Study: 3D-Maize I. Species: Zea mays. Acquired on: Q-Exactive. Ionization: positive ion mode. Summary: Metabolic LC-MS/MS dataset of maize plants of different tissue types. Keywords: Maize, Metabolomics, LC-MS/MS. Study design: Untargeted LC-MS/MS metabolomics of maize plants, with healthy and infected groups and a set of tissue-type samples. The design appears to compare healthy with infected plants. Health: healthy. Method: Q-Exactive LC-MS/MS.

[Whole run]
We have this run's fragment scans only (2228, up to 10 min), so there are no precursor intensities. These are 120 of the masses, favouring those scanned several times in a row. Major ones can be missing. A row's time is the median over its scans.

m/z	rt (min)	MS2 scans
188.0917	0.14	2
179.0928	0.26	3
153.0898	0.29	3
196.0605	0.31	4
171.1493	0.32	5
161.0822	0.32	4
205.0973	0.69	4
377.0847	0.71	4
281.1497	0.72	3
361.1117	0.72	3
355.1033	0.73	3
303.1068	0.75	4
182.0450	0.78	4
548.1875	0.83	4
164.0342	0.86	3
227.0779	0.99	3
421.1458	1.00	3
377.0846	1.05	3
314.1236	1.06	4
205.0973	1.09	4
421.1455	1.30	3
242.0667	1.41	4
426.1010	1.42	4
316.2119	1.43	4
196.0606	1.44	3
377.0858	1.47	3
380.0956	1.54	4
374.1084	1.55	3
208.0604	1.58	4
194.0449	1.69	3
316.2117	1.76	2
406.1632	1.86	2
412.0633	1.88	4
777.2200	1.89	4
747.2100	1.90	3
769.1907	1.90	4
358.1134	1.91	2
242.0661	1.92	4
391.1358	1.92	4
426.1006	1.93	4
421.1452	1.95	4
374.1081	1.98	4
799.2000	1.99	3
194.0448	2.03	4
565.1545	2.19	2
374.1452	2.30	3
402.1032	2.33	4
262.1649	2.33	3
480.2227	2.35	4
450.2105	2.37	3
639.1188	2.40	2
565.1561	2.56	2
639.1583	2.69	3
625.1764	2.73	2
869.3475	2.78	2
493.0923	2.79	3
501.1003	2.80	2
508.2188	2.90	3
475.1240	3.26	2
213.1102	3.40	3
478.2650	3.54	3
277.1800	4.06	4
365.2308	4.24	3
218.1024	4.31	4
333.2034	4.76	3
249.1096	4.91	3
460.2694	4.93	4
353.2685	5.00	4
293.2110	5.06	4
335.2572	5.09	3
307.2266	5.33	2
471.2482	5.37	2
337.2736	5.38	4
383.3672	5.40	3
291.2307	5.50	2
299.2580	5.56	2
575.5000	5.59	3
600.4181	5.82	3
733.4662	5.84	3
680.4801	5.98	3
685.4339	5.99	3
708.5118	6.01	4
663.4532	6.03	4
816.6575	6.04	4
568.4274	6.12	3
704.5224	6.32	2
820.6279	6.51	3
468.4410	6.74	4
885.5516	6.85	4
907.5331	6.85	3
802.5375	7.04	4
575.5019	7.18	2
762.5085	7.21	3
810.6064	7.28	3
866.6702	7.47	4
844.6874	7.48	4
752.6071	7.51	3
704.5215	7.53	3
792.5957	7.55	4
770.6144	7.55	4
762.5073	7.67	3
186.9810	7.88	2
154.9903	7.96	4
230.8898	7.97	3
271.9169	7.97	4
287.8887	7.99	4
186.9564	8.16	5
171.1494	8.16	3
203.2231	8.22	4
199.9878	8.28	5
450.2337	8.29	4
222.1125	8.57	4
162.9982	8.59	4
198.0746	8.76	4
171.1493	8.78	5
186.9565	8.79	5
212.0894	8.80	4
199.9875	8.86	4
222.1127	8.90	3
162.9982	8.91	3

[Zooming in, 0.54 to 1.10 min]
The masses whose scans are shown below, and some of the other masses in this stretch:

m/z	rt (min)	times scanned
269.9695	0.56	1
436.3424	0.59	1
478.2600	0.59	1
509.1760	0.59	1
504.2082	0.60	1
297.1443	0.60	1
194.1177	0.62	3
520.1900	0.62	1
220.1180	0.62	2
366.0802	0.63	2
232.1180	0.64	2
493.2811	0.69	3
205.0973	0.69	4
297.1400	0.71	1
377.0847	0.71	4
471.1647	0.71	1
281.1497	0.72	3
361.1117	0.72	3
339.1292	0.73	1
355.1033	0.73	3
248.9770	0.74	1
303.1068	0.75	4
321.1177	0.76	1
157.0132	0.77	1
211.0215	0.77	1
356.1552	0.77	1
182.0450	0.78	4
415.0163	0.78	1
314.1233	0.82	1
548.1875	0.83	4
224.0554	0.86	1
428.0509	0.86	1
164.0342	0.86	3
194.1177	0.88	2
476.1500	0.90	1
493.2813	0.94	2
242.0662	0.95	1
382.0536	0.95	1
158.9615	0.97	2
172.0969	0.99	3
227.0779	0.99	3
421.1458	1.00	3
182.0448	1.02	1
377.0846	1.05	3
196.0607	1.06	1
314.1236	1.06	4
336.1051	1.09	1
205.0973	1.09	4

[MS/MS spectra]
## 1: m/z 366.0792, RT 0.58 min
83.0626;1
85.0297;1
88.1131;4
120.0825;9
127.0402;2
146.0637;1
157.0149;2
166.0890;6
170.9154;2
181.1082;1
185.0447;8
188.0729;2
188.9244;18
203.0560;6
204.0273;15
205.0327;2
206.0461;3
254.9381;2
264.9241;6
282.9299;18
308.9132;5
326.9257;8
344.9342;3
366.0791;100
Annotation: Tentative composition C14H17NNaO9+. A better scan would help confirm this.

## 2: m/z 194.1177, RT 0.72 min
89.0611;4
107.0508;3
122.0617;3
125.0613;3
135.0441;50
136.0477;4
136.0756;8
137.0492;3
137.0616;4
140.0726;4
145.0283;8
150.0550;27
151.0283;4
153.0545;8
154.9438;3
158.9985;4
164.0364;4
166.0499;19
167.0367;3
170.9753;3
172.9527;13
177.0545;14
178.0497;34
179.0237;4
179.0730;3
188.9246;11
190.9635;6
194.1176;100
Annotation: The ion is C11H16NO2+.

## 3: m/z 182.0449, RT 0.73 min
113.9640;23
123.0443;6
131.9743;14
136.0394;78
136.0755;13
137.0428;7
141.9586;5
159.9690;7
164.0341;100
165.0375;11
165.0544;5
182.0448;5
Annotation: [M+H]+ of C8H7NO4, probably DIBOA, O=C1C(O)Oc2ccccc2N1O. (p = 0.75).
Chance of each structure for C8H7NO4 [M+H]+:
  DIBOA, O=C1C(O)Oc2ccccc2N1O (75%)
  O=C1Nc2ccc(O)cc2OC1O (4%)
  something else (21%)
Fragment ions:
  182.0448: C8H8NO4+ (precursor)
  164.0341: C8H6NO3+ (H2O lost)
  136.0394: C7H6NO2+ (CH2O2 lost)
  123.0443: C7H7O2+ (CHNO2 lost)

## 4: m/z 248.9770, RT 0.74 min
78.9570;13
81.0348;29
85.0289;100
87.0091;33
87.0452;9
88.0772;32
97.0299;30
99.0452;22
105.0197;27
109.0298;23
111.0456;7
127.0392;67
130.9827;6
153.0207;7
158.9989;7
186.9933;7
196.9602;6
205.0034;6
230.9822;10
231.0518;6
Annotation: Formula: undetermined. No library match.

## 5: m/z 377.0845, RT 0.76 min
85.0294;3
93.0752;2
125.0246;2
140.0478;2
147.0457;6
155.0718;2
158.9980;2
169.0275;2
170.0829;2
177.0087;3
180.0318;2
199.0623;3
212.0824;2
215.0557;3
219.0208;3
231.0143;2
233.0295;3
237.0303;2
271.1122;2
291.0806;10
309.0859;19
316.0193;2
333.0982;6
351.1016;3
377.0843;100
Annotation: The ion is C16H18NaO9+. A better scan would help confirm this.

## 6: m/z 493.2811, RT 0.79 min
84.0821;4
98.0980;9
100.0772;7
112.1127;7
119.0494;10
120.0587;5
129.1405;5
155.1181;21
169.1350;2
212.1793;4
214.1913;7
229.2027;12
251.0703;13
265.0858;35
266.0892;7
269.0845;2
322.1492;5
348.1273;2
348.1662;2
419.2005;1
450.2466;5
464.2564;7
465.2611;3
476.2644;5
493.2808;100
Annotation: [M+H]+ of C28H36N4O4; a weak lead is O=C1C2c3cc(ccc3OC2c2ccc(O)cc2)C2CC(O)=NCCCN1CCCCNCCCN2 or something close to it. (p = 0.52). Likely class: 2-arylbenzofuran flavonoids.
Chance of each structure for C28H36N4O4 [M+H]+:
  O=C1C2c3cc(ccc3OC2c2ccc(O)cc2)C2CC(O)=NCCCN1CCCCNCCCN2 (35%)
  O=C1CC2NCCCNCCCCN(CCCN1)C(=O)C=Cc1ccc(O)c(c1)Oc1ccc2cc1 (12%)
  O=C1CC2NCCCNCCCCN(CCCN1)C(=O)C1c3c(cccc32)OC1c1ccc(O)cc1 (11%)
  O=C1CC2NCCCCNCCCN(CCCN1)C(=O)C1c3cc2ccc3OC1c1ccc(O)cc1 (6%)
  something else (36%)
Fragment ions:
  493.2808: C28H37N4O4+ (precursor)
  464.2564: C27H34N3O4+ (CH3N lost)
  265.0858: C17H13O3+
  251.0703: C16H11O3+
  229.2027: C11H25N4O+
  214.1913: C11H24N3O+
  155.1181: C8H15N2O+
  119.0494: C8H7O+
  112.1127: C7H14N+

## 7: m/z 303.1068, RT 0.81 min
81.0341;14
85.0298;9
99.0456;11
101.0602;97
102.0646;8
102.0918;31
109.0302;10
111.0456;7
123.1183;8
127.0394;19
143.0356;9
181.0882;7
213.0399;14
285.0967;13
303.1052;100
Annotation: Losses from the precursor: H2O to 285.0967. By mass alone: 127.0394 C6H7O3+, 102.0918 C5H12NO+, 101.0602 C5H9O2+, 81.0341 C5H5O+. Formula: undetermined. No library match.

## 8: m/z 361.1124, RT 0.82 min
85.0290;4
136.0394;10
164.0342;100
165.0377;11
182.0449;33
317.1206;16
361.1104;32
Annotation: Tentative composition C13H22NaO10+. A better scan would help confirm this. Some main peaks are unassigned, so the spectrum may be mixed.

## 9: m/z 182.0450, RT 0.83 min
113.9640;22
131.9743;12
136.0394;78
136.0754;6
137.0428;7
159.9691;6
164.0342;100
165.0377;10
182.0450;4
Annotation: [M+H]+ of C8H7NO4, probably DIBOA, O=C1C(O)Oc2ccccc2N1O. (p = 0.76).
Chance of each structure for C8H7NO4 [M+H]+:
  DIBOA, O=C1C(O)Oc2ccccc2N1O (76%)
  O=C1Nc2ccc(O)cc2OC1O (4%)
  something else (20%)
Fragment ions:
  182.0450: C8H8NO4+ (precursor)
  164.0342: C8H6NO3+ (H2O lost)
  136.0394: C7H6NO2+ (CH2O2 lost)

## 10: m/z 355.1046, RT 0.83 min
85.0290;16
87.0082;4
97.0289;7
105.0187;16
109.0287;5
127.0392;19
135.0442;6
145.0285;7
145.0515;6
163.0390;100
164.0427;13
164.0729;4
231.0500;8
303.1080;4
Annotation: By mass alone: 127.0392 C6H7O3+, 109.0287 C6H5O2+, 105.0187 C3H5O4+, 97.0289 C5H5O2+, 85.0290 C4H5O2+. Formula: undetermined. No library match.

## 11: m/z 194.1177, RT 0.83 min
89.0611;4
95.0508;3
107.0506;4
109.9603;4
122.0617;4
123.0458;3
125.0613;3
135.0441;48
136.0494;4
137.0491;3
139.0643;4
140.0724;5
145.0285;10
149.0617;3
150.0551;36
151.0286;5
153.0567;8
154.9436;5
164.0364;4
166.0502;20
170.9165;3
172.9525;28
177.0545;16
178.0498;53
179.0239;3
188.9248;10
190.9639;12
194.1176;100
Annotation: The ion is C11H16NO2+.

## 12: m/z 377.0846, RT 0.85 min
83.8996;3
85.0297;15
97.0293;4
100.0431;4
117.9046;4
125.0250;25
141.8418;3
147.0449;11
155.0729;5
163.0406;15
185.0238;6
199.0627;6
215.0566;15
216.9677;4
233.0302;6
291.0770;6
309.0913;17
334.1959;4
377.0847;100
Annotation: The ion is C16H18NaO9+. A better scan would help confirm this.

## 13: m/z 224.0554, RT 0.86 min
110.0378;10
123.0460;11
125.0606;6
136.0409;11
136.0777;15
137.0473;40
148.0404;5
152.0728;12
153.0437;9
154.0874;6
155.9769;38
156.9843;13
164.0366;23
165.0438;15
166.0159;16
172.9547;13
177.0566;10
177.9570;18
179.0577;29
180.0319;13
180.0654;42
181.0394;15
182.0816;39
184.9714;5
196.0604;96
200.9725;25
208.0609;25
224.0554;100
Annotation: The ion is C10H10NO5+. A better scan would help confirm this.

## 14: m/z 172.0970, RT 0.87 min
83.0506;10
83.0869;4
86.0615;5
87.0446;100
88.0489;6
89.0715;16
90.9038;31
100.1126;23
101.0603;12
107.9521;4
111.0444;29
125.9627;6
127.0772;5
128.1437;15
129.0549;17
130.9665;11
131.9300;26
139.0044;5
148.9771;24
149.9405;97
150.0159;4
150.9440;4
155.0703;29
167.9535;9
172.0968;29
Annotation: The ion is C8H14NO3+. A better scan would help confirm this.

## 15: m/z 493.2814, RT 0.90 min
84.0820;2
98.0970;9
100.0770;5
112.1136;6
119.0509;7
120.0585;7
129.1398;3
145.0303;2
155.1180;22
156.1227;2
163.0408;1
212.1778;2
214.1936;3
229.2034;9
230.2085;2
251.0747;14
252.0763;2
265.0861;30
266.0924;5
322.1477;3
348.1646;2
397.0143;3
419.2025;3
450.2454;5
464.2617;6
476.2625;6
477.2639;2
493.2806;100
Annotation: [M+H]+ of C28H36N4O4; a weak lead is O=C1C2c3cc(ccc3OC2c2ccc(O)cc2)C2CC(O)=NCCCN1CCCCNCCCN2 or something close to it. (p = 0.52).
Chance of each structure for C28H36N4O4 [M+H]+:
  O=C1C2c3cc(ccc3OC2c2ccc(O)cc2)C2CC(O)=NCCCN1CCCCNCCCN2 (35%)
  O=C1CC2NCCCNCCCCN(CCCN1)C(=O)C=Cc1ccc(O)c(c1)Oc1ccc2cc1 (12%)
  O=C1CC2NCCCNCCCCN(CCCN1)C(=O)C1c3c(cccc32)OC1c1ccc(O)cc1 (11%)
  O=C1CC2NCCCCNCCCN(CCCN1)C(=O)C1c3cc2ccc3OC1c1ccc(O)cc1 (6%)
  something else (36%)
Fragment ions:
  493.2806: C28H37N4O4+ (precursor)
  265.0861: C17H13O3+
  229.2034: C11H25N4O+
  155.1180: C8H15N2O+
  129.1398: C7H17N2+
  98.0970: C6H12N+

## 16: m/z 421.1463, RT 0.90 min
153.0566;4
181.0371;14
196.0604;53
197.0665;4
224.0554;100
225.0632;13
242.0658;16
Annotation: Likely COc1ccc2c(c1OC)OC(OC1OC(CO)C(O)C(O)C1O)C(=O)N2O or a close isomer (C16H21NO11, [M+NH4]+). (p = 0.72).
Fragment ions:
  242.0658: C10H12NO6+
  225.0632: C10H11NO5+•
  224.0554: C10H10NO5+
  196.0604: C9H10NO4+
  181.0371: C8H7NO4+•

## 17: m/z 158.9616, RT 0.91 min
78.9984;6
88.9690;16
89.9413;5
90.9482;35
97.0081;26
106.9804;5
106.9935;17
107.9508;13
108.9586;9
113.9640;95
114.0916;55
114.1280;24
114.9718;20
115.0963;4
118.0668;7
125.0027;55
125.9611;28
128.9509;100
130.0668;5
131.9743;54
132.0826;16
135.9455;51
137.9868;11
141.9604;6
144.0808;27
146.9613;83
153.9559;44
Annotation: Likely salt cluster ion. (p = 0.80)

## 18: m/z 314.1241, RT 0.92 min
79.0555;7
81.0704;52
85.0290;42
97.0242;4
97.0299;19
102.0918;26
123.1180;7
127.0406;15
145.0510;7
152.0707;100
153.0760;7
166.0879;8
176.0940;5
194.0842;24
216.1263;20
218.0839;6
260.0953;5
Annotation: Tentative composition C14H20NO7+. Another ion of the same compound would help confirm this. (p = 0.59).
Fragment ions:
  152.0707: C8H10NO2+
  123.1180: C9H15+
  102.0918: C5H12NO+
  85.0290: C4H5O2+
  81.0704: C6H9+

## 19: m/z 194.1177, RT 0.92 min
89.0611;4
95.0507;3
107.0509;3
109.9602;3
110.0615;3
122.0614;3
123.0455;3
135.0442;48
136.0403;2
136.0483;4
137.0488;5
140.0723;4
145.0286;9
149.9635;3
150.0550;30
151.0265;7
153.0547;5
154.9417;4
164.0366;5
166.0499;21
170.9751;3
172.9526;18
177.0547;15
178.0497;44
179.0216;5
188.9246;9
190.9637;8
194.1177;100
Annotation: The ion is C11H16NO2+.

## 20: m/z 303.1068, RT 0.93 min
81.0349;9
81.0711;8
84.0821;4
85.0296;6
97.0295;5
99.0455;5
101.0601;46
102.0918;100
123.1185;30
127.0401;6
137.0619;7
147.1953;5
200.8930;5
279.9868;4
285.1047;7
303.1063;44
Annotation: Tentative composition C13H19O8+. Another ion of the same compound would help confirm this.

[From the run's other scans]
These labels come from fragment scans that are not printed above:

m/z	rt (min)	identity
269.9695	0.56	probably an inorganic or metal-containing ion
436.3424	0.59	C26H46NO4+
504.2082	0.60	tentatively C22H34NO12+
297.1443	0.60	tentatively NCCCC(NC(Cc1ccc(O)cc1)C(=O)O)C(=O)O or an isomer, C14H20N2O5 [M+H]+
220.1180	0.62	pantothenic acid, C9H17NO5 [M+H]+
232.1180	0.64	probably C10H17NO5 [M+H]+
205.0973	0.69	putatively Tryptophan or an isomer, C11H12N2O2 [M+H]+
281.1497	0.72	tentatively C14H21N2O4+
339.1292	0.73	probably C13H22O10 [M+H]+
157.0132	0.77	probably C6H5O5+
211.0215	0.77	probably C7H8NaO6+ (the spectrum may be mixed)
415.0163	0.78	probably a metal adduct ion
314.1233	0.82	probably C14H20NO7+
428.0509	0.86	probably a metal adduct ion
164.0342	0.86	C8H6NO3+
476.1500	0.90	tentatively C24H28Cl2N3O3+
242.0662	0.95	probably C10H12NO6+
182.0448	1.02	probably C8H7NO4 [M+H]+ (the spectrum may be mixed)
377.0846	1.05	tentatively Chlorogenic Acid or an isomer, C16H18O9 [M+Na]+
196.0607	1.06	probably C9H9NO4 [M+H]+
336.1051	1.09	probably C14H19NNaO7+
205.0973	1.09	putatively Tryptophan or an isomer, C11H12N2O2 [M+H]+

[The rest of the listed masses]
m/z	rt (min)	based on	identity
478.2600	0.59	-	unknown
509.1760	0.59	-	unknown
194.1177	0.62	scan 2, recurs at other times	probably C11H16NO2+ (perhaps background, or a peak's tail)
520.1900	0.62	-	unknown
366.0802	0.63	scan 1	tentatively C14H17NNaO9+
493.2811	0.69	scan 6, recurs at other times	tentatively O=C1C2c3cc(ccc3OC2c2ccc(O)cc2)C2CC(O)=NCCCN1CCCCNCCCN2 or an isomer, C28H36N4O4 [M+H]+ (perhaps background, or a peak's tail)
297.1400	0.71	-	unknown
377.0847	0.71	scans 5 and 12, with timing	probably C16H18NaO9+, though it may just be [M+K]+ of the molecule that gives 339.1292 (C13H22O10)
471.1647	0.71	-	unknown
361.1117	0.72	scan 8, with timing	probably [M+Na]+ of the molecule that gives 339.1292 (C13H22O10)
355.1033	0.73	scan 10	unknown
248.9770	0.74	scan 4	unknown
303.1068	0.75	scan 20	tentatively C13H19O8+
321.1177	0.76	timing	probably [M+H-H2O]+ of the molecule that gives 339.1292 (C13H22O10)
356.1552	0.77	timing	probably [M+NH4]+ of the molecule that gives 339.1292 (C13H22O10)
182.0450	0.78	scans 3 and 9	likely DIBOA, C8H7NO4 [M+H]+
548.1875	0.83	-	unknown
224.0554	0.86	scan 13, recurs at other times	probably C10H10NO5+ (perhaps background, or a peak's tail)
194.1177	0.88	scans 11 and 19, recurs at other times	probably C11H16NO2+ (perhaps background, or a peak's tail)
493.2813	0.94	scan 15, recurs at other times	tentatively O=C1C2c3cc(ccc3OC2c2ccc(O)cc2)C2CC(O)=NCCCN1CCCCNCCCN2 or an isomer, C28H36N4O4 [M+H]+ (perhaps background, or a peak's tail)
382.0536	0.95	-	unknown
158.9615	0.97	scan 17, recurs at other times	probably a salt cluster ion (perhaps background, or a peak's tail)
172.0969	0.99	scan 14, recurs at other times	probably C8H14NO3+ (perhaps background, or a peak's tail)
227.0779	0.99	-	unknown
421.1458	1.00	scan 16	likely COc1ccc2c(c1OC)OC(OC1OC(CO)C(O)C(O)C1O)C(=O)N2O or an isomer, C16H21NO11 [M+NH4]+
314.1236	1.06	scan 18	tentatively C14H20NO7+

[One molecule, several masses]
- At 0.73 min, 4 masses probably come from one molecule, C13H22O10: 339.1292 [M+H]+, 361.1117 [M+Na]+, 356.1552 [M+NH4]+ and 321.1177 [M+H-H2O]+.